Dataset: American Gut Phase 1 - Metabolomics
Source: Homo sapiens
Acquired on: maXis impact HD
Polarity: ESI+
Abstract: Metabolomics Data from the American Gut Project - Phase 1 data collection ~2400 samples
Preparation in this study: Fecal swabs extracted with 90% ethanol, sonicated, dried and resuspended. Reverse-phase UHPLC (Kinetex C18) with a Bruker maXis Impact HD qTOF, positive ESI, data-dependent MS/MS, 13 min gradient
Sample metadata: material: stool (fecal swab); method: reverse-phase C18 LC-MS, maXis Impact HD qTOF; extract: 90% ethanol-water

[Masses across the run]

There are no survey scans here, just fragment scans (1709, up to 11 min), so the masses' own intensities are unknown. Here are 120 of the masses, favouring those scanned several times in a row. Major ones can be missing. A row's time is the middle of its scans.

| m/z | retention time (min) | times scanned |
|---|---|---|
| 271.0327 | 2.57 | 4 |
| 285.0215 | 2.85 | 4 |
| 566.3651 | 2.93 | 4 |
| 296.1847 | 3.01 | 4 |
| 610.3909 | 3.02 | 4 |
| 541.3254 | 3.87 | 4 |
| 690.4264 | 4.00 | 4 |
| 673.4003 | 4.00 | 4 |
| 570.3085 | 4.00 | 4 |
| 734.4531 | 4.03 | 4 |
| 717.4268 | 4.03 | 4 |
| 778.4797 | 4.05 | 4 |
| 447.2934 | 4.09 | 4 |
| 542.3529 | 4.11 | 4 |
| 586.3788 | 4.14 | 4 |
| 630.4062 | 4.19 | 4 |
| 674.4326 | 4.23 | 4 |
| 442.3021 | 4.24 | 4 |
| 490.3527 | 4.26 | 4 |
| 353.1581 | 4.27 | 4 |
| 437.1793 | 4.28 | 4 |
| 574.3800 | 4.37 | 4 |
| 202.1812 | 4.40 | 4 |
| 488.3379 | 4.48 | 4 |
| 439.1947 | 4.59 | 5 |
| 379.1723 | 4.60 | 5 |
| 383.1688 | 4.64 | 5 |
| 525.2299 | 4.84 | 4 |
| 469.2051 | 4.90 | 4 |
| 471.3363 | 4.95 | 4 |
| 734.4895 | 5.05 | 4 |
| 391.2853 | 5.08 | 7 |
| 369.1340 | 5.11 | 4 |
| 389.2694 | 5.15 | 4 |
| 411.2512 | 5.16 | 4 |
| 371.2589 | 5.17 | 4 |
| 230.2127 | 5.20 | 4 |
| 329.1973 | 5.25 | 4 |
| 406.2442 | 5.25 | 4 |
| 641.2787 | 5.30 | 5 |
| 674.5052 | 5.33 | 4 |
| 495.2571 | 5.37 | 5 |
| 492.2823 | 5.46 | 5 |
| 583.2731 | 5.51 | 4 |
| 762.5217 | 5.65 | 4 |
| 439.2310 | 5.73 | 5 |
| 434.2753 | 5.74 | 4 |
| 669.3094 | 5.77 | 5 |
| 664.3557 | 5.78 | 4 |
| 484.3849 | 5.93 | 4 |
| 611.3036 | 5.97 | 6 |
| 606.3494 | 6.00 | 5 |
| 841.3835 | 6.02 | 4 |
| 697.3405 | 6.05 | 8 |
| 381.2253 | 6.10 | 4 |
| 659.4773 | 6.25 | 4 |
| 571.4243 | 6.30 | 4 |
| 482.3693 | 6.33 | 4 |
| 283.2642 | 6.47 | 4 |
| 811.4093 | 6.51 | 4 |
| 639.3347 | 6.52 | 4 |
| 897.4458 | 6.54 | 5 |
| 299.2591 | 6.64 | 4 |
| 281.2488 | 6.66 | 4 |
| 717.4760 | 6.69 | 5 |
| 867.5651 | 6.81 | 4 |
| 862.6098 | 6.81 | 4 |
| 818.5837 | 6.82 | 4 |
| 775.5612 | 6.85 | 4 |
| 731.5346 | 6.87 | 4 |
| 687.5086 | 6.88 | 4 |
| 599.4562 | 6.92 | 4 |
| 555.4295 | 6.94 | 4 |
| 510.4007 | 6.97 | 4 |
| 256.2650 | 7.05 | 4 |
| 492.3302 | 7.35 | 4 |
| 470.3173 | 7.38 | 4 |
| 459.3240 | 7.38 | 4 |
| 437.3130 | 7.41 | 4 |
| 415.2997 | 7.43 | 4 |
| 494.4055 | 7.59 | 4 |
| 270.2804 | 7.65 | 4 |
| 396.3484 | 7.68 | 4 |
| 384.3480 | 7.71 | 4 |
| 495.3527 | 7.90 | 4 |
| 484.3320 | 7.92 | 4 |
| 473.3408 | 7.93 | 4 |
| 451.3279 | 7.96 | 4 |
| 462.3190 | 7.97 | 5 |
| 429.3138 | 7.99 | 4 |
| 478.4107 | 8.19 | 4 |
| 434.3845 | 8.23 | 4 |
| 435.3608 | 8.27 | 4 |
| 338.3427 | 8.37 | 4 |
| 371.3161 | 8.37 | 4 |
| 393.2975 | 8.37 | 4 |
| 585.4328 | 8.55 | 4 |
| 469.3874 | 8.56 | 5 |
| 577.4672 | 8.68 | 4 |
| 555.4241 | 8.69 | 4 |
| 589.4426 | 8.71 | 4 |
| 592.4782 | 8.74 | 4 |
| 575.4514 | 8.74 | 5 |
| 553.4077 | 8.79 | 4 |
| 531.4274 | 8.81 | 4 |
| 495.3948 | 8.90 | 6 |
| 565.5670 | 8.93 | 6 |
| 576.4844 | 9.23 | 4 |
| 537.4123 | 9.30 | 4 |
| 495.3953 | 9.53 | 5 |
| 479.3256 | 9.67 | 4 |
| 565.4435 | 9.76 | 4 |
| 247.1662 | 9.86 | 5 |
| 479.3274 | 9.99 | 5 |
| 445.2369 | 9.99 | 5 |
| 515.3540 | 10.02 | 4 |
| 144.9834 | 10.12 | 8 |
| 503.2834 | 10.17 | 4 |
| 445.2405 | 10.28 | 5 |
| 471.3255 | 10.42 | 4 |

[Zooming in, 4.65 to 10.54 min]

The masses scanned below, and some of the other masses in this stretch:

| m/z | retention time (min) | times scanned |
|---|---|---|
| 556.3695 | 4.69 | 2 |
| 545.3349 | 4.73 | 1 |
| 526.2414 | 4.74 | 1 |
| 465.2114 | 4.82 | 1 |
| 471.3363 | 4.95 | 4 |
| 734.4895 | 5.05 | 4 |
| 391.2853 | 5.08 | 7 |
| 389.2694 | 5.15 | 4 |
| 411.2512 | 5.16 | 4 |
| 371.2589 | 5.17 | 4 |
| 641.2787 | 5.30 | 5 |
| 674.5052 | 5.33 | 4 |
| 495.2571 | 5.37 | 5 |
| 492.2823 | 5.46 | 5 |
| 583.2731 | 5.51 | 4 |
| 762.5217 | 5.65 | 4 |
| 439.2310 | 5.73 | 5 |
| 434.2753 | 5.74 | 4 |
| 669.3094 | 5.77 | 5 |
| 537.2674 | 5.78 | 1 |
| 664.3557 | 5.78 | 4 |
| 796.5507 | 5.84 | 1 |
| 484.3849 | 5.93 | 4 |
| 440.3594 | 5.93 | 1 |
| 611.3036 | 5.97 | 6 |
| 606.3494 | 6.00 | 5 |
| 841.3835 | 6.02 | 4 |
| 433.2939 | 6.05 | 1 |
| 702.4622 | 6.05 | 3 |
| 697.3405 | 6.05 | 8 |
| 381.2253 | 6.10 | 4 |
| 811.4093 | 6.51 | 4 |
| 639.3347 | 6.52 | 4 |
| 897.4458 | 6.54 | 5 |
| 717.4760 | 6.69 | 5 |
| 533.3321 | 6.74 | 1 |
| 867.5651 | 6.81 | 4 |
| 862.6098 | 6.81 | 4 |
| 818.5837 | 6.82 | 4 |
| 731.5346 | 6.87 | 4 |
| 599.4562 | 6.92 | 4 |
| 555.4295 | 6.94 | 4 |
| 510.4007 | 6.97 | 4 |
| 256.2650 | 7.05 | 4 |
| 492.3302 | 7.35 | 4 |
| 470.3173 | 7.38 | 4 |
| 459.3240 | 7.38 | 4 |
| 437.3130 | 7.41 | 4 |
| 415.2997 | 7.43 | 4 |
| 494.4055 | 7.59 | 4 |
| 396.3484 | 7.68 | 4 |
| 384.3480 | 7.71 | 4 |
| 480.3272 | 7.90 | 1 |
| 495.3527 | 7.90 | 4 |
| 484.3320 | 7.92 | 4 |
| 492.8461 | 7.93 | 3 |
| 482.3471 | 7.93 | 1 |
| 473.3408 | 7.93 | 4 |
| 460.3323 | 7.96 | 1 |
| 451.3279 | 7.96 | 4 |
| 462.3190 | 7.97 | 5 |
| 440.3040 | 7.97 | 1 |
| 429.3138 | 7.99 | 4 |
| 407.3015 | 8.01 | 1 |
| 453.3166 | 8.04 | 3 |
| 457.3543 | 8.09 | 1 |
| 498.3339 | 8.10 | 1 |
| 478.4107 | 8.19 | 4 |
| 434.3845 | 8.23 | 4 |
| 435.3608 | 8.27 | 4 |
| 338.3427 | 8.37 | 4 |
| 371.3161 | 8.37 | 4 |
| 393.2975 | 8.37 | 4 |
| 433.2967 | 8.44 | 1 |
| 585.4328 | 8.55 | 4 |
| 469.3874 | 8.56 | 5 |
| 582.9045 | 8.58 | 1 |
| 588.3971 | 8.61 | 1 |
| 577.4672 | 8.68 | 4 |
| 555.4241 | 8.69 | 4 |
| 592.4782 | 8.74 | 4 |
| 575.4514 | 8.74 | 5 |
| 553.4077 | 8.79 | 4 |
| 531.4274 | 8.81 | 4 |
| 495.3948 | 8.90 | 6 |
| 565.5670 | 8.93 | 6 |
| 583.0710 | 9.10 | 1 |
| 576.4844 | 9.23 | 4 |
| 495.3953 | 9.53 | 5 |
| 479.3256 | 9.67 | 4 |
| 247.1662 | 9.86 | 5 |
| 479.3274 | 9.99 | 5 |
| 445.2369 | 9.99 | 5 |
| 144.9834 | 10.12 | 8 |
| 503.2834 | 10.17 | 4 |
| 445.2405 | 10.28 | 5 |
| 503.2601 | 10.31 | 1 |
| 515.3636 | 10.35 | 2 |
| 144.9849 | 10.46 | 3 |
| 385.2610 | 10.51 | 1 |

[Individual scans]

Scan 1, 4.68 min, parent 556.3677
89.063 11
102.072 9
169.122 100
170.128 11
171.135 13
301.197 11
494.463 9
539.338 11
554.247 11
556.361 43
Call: Precursor loses NH3 to 539.338. No formula scored well. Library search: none.

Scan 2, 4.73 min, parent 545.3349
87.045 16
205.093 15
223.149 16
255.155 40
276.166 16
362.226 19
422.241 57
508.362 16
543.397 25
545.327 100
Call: No formula scored well. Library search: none.

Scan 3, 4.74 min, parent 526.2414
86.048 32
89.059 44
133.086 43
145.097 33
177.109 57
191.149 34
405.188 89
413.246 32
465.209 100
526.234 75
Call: Low-mass fragments fit 89.059 C4H9O2+. No formula scored well. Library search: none.

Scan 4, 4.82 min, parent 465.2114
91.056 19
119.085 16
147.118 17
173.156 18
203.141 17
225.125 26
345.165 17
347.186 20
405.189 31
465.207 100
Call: Precursor loses C2H4O2 to 405.189. Tentative composition C22H34NaO9+. A better scan would help confirm this. Estimated probability 0.76.

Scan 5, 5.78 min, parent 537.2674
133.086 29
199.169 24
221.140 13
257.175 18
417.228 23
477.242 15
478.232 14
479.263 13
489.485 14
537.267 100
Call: No formula scored well. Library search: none.

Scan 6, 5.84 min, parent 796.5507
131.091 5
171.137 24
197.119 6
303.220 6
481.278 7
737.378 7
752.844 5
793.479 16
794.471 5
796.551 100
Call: No formula scored well. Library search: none.

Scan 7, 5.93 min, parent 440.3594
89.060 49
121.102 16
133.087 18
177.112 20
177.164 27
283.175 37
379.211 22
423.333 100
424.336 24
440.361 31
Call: Precursor loses NH3 to 423.333. Tentatively CCCCCCCCCCOCCOCCOCCOCCOCCOCCO or a related isomer (C22H46O7, [M+NH4]+). Estimated probability 0.59. Likely class: Organooxygen compounds.

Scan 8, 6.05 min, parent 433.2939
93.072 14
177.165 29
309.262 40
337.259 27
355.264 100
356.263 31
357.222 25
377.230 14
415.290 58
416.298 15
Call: Precursor loses C4H8 to 377.230. C26H41O5+; most likely C26H40O5 as [M+H]+. No structure assigned. Some main peaks are unassigned, so the spectrum may be mixed.

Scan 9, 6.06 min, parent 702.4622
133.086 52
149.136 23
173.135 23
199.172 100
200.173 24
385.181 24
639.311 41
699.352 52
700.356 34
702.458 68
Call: Tentative composition C33H68NO14+. A better scan would help confirm this. Some main peaks are unassigned, so the spectrum may be mixed.

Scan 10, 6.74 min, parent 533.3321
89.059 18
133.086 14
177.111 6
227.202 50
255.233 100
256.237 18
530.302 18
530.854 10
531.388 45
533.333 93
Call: Low-mass fragments fit 89.059 C4H9O2+. No formula scored well. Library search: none.

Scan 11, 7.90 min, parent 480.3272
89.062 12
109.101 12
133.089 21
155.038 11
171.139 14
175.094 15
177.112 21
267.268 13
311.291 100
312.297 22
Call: Low-mass fragments fit 109.101 C8H13+. No formula scored well. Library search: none.

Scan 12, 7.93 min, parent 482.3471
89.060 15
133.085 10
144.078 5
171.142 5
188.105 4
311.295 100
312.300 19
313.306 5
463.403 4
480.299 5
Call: Low-mass fragments fit 89.060 C4H9O2+. Tentative formulas, best first: C27H48NO6+ 0.61. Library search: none.

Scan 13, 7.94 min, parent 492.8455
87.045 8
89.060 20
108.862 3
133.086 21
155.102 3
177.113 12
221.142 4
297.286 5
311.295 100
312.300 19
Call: Low-mass fragments fit 89.060 C4H9O2+. No formula scored well. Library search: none.

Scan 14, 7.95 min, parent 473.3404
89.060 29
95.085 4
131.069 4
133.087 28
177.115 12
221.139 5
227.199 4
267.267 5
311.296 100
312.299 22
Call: [M+Na]+ of C31H46O2; probably Phylloquinone, CC(=CCC1=C(C)C(=O)c2ccccc2C1=O)CCCC(C)CCCC(C)CCCC(C)C or a near isomer. A better scan would help confirm this. Estimated probability 0.73.
Chance of each structure for C31H46O2 [M+Na]+:
  Phylloquinone, CC(=CCC1=C(C)C(=O)c2ccccc2C1=O)CCCC(C)CCCC(C)CCCC(C)C (41%)
  other (59%)

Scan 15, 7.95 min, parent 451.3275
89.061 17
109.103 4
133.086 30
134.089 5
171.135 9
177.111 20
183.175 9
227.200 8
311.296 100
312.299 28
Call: Tentative formulas, best first: C23H47O8+ 0.32. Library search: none.

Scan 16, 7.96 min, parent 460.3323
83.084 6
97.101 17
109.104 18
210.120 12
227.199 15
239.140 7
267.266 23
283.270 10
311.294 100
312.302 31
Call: Low-mass fragments fit 97.101 C7H13+, 83.084 C6H11+. Tentative formulas, best first: C30H42N3O+ 0.50. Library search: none.

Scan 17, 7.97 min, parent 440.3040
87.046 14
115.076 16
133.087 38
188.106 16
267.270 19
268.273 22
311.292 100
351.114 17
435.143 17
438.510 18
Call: Low-mass fragments fit 115.076 C6H11O2+. No formula scored well. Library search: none.

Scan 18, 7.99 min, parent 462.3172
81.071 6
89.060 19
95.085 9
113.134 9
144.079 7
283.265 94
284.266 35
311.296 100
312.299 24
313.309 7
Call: Low-mass fragments fit 95.085 C7H11+, 89.060 C4H9O2+. No formula scored well. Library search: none.

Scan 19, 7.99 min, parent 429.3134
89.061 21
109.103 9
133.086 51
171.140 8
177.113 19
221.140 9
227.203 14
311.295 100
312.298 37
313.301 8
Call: Tentative composition C26H41N2O3+. A better scan would help confirm this.

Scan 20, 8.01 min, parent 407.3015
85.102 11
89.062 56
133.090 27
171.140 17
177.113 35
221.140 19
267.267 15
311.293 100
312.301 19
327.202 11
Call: Tentative composition C21H43O7+. A better scan would help confirm this. Estimated probability 0.68.

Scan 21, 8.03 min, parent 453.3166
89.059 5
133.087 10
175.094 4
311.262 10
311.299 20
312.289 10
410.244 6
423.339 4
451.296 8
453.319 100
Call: Tentative composition C24H46NaO6+. A better scan would help confirm this.

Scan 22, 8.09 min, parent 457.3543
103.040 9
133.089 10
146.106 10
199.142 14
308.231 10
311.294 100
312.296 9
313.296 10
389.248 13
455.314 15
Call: Tentative composition C26H49O6+. A better scan would help confirm this. Estimated probability 0.85.

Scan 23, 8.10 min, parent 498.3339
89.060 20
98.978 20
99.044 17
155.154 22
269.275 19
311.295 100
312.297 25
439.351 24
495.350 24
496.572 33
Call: Low-mass fragments fit 155.154 C9H19N2+, 99.044 C5H7O2+, 89.060 C4H9O2+. No formula scored well. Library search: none.

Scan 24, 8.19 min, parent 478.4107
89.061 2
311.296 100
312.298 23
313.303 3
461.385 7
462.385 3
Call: Ion formula C26H56NO6+; adduct and structure open. Some main peaks are unassigned, so the spectrum may be mixed.

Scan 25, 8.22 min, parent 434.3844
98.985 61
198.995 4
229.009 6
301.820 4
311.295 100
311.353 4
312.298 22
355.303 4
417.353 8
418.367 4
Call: Ion formula C24H52NO5+; adduct and structure open. Some main peaks are unassigned, so the spectrum may be mixed.

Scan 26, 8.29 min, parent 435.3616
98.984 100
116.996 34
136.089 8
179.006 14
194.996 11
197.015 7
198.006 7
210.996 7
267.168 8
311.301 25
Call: [M+H]+ of C24H51O4P; best candidate, uncertain: Tris(2-ethylhexyl)phosphate, CCCCC(CC)COP(=O)(OCC(CC)CCCC)OCC(CC)CCCC. Estimated probability 0.53. Likely class: Organic phosphoric acids and derivatives. A better scan would help confirm this.
Chance of each structure for C24H51O4P [M+H]+:
  Tris(2-ethylhexyl)phosphate, CCCCC(CC)COP(=O)(OCC(CC)CCCC)OCC(CC)CCCC (53%)
  other (47%)

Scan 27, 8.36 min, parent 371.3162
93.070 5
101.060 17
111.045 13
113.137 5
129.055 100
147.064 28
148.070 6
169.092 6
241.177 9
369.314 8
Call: Ion formula C22H43O4+; adduct and structure open. A better scan would help confirm this. Estimated probability 0.96.

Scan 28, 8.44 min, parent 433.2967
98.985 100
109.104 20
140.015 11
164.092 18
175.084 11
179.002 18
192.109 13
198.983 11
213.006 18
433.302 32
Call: No formula scored well. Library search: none.

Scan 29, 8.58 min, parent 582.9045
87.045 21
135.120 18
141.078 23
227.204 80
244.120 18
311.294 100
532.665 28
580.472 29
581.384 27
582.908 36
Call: Low-mass fragments fit 87.045 C4H7O2+. No formula scored well. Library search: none.

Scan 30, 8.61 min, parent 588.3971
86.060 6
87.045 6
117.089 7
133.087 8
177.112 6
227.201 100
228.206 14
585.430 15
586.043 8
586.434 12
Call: Low-mass fragments fit 87.045 C4H7O2+, 86.060 C4H8NO+. No formula scored well. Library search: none.

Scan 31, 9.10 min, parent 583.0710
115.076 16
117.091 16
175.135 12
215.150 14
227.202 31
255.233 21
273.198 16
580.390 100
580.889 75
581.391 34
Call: Low-mass fragments fit 115.076 C6H11O2+. No formula scored well. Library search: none.

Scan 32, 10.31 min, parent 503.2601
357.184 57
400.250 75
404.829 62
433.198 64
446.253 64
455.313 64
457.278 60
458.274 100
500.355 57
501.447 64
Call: Tentative composition C26H40NaO8+. A better scan would help confirm this.

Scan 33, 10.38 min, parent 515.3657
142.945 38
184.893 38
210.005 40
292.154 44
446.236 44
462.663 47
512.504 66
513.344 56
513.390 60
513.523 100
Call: No formula scored well. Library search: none.

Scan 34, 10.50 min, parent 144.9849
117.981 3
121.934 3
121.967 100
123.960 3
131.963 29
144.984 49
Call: Likely inorganic or metal-containing ion. A better scan would help confirm this. Estimated probability 0.65.

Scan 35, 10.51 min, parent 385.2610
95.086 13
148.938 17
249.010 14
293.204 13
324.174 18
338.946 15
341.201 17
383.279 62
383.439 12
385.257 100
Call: Low-mass fragments fit 95.086 C7H11+. No formula scored well. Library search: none.

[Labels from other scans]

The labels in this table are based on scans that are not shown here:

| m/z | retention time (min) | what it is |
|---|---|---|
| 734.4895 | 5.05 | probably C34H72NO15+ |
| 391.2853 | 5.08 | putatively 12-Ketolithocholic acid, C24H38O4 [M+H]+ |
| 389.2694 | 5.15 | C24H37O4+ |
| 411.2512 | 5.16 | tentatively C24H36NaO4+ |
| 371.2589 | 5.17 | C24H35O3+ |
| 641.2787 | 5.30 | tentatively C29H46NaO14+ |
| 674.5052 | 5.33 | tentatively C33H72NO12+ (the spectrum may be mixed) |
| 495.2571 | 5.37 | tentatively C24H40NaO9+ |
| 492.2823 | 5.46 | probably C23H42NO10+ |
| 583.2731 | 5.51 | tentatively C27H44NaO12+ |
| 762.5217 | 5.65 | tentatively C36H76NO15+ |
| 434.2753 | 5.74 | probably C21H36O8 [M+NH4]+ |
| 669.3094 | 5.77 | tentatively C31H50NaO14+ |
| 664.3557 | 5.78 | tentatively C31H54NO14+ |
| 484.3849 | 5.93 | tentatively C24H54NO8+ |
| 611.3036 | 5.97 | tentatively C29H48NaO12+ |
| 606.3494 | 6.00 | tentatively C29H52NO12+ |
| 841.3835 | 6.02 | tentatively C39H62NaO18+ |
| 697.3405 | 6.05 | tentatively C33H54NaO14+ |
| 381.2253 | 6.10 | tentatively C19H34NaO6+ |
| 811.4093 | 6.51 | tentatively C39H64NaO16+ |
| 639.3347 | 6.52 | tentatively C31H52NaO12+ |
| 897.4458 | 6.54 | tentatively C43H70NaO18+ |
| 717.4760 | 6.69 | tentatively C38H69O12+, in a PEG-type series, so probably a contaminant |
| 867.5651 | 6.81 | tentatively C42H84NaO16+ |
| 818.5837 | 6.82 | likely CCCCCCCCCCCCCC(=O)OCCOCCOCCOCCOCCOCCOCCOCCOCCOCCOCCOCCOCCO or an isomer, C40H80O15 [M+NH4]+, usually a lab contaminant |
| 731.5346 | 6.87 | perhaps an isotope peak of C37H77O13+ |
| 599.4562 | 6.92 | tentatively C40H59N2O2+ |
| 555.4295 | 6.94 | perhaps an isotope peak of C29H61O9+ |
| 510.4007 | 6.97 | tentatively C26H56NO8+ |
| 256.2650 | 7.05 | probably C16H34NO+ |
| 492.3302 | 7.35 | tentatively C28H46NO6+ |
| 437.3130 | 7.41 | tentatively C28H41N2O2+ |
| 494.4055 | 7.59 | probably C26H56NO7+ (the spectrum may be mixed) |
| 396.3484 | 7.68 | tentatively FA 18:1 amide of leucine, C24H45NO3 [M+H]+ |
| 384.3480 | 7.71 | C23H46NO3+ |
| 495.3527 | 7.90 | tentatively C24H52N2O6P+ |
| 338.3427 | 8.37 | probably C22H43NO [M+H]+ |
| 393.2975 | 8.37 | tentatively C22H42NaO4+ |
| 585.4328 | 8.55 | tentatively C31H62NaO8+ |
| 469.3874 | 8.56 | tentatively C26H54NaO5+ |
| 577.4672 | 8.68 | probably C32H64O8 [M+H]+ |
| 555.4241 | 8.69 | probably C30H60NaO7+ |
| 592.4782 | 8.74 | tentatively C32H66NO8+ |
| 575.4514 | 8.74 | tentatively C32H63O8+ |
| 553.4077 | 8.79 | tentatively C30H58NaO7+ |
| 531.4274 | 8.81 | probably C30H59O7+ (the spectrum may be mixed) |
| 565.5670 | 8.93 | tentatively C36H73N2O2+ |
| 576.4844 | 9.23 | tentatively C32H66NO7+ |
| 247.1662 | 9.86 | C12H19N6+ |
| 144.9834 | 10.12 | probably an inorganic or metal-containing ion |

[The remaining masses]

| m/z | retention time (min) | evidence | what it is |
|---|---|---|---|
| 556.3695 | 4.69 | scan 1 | unlabelled |
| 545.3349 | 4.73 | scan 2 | unlabelled |
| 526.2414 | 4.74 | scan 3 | unlabelled |
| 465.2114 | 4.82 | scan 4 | tentatively C22H34NaO9+ |
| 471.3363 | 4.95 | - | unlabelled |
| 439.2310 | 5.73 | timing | probably [M+Na]+ of the molecule that gives 434.2753 (C21H36O8) |
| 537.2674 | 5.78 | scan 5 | unlabelled |
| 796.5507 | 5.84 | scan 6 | unlabelled |
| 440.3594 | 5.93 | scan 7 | tentatively CCCCCCCCCCOCCOCCOCCOCCOCCOCCO or an isomer, C22H46O7 [M+NH4]+, usually a lab contaminant |
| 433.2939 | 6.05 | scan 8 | probably C26H40O5 [M+H]+ (the spectrum may be mixed) |
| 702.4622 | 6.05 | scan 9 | tentatively C33H68NO14+ (the spectrum may be mixed) |
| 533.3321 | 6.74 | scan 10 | unlabelled |
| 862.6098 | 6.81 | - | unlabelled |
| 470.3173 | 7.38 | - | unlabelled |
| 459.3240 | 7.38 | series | likely a PEG-type polymer or detergent, in a series with steps of C2H4O |
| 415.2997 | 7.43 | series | likely a PEG-type polymer or detergent, in a series with steps of C2H4O |
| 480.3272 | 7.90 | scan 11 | unlabelled |
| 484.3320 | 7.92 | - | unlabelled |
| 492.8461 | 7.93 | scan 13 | unlabelled |
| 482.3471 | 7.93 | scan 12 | unlabelled |
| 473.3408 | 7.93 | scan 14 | likely Phylloquinone or an isomer, C31H46O2 [M+Na]+, though it lies in a PEG-type series |
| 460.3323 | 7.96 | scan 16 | unlabelled |
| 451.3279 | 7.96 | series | likely a PEG-type polymer or detergent, in a series with steps of C2H4O |
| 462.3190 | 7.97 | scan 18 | unlabelled |
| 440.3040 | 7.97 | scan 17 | unlabelled |
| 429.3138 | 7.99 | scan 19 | tentatively C26H41N2O3+ |
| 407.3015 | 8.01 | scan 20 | tentatively C21H43O7+, in a PEG-type series, so probably a contaminant |
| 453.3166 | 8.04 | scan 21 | tentatively C24H46NaO6+ |
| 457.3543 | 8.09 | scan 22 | tentatively C26H49O6+ |
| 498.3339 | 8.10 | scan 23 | unlabelled |
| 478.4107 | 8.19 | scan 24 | probably C26H56NO6+ (the spectrum may be mixed) |
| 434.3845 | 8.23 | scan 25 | probably C24H52NO5+ (the spectrum may be mixed) |
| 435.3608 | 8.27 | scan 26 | tentatively Tris(2-ethylhexyl)phosphate, C24H51O4P [M+H]+, usually a lab contaminant |
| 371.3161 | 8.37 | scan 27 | probably C22H43O4+ |
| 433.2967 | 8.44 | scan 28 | unlabelled |
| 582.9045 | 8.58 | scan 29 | unlabelled |
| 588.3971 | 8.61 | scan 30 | unlabelled |
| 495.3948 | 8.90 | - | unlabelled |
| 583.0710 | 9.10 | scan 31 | unlabelled |
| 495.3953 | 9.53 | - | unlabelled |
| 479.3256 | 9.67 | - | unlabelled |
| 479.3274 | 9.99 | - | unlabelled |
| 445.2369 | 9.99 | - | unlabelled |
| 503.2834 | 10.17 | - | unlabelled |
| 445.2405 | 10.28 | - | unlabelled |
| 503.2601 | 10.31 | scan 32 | tentatively C26H40NaO8+ |
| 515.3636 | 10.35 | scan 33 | unlabelled |
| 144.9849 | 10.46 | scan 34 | probably an inorganic or metal-containing ion |
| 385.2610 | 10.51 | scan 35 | unlabelled |

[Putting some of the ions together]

- At 5.74 min, 2 masses probably come from one molecule, C21H36O8: 434.2753 [M+NH4]+ and 439.2310 [M+Na]+.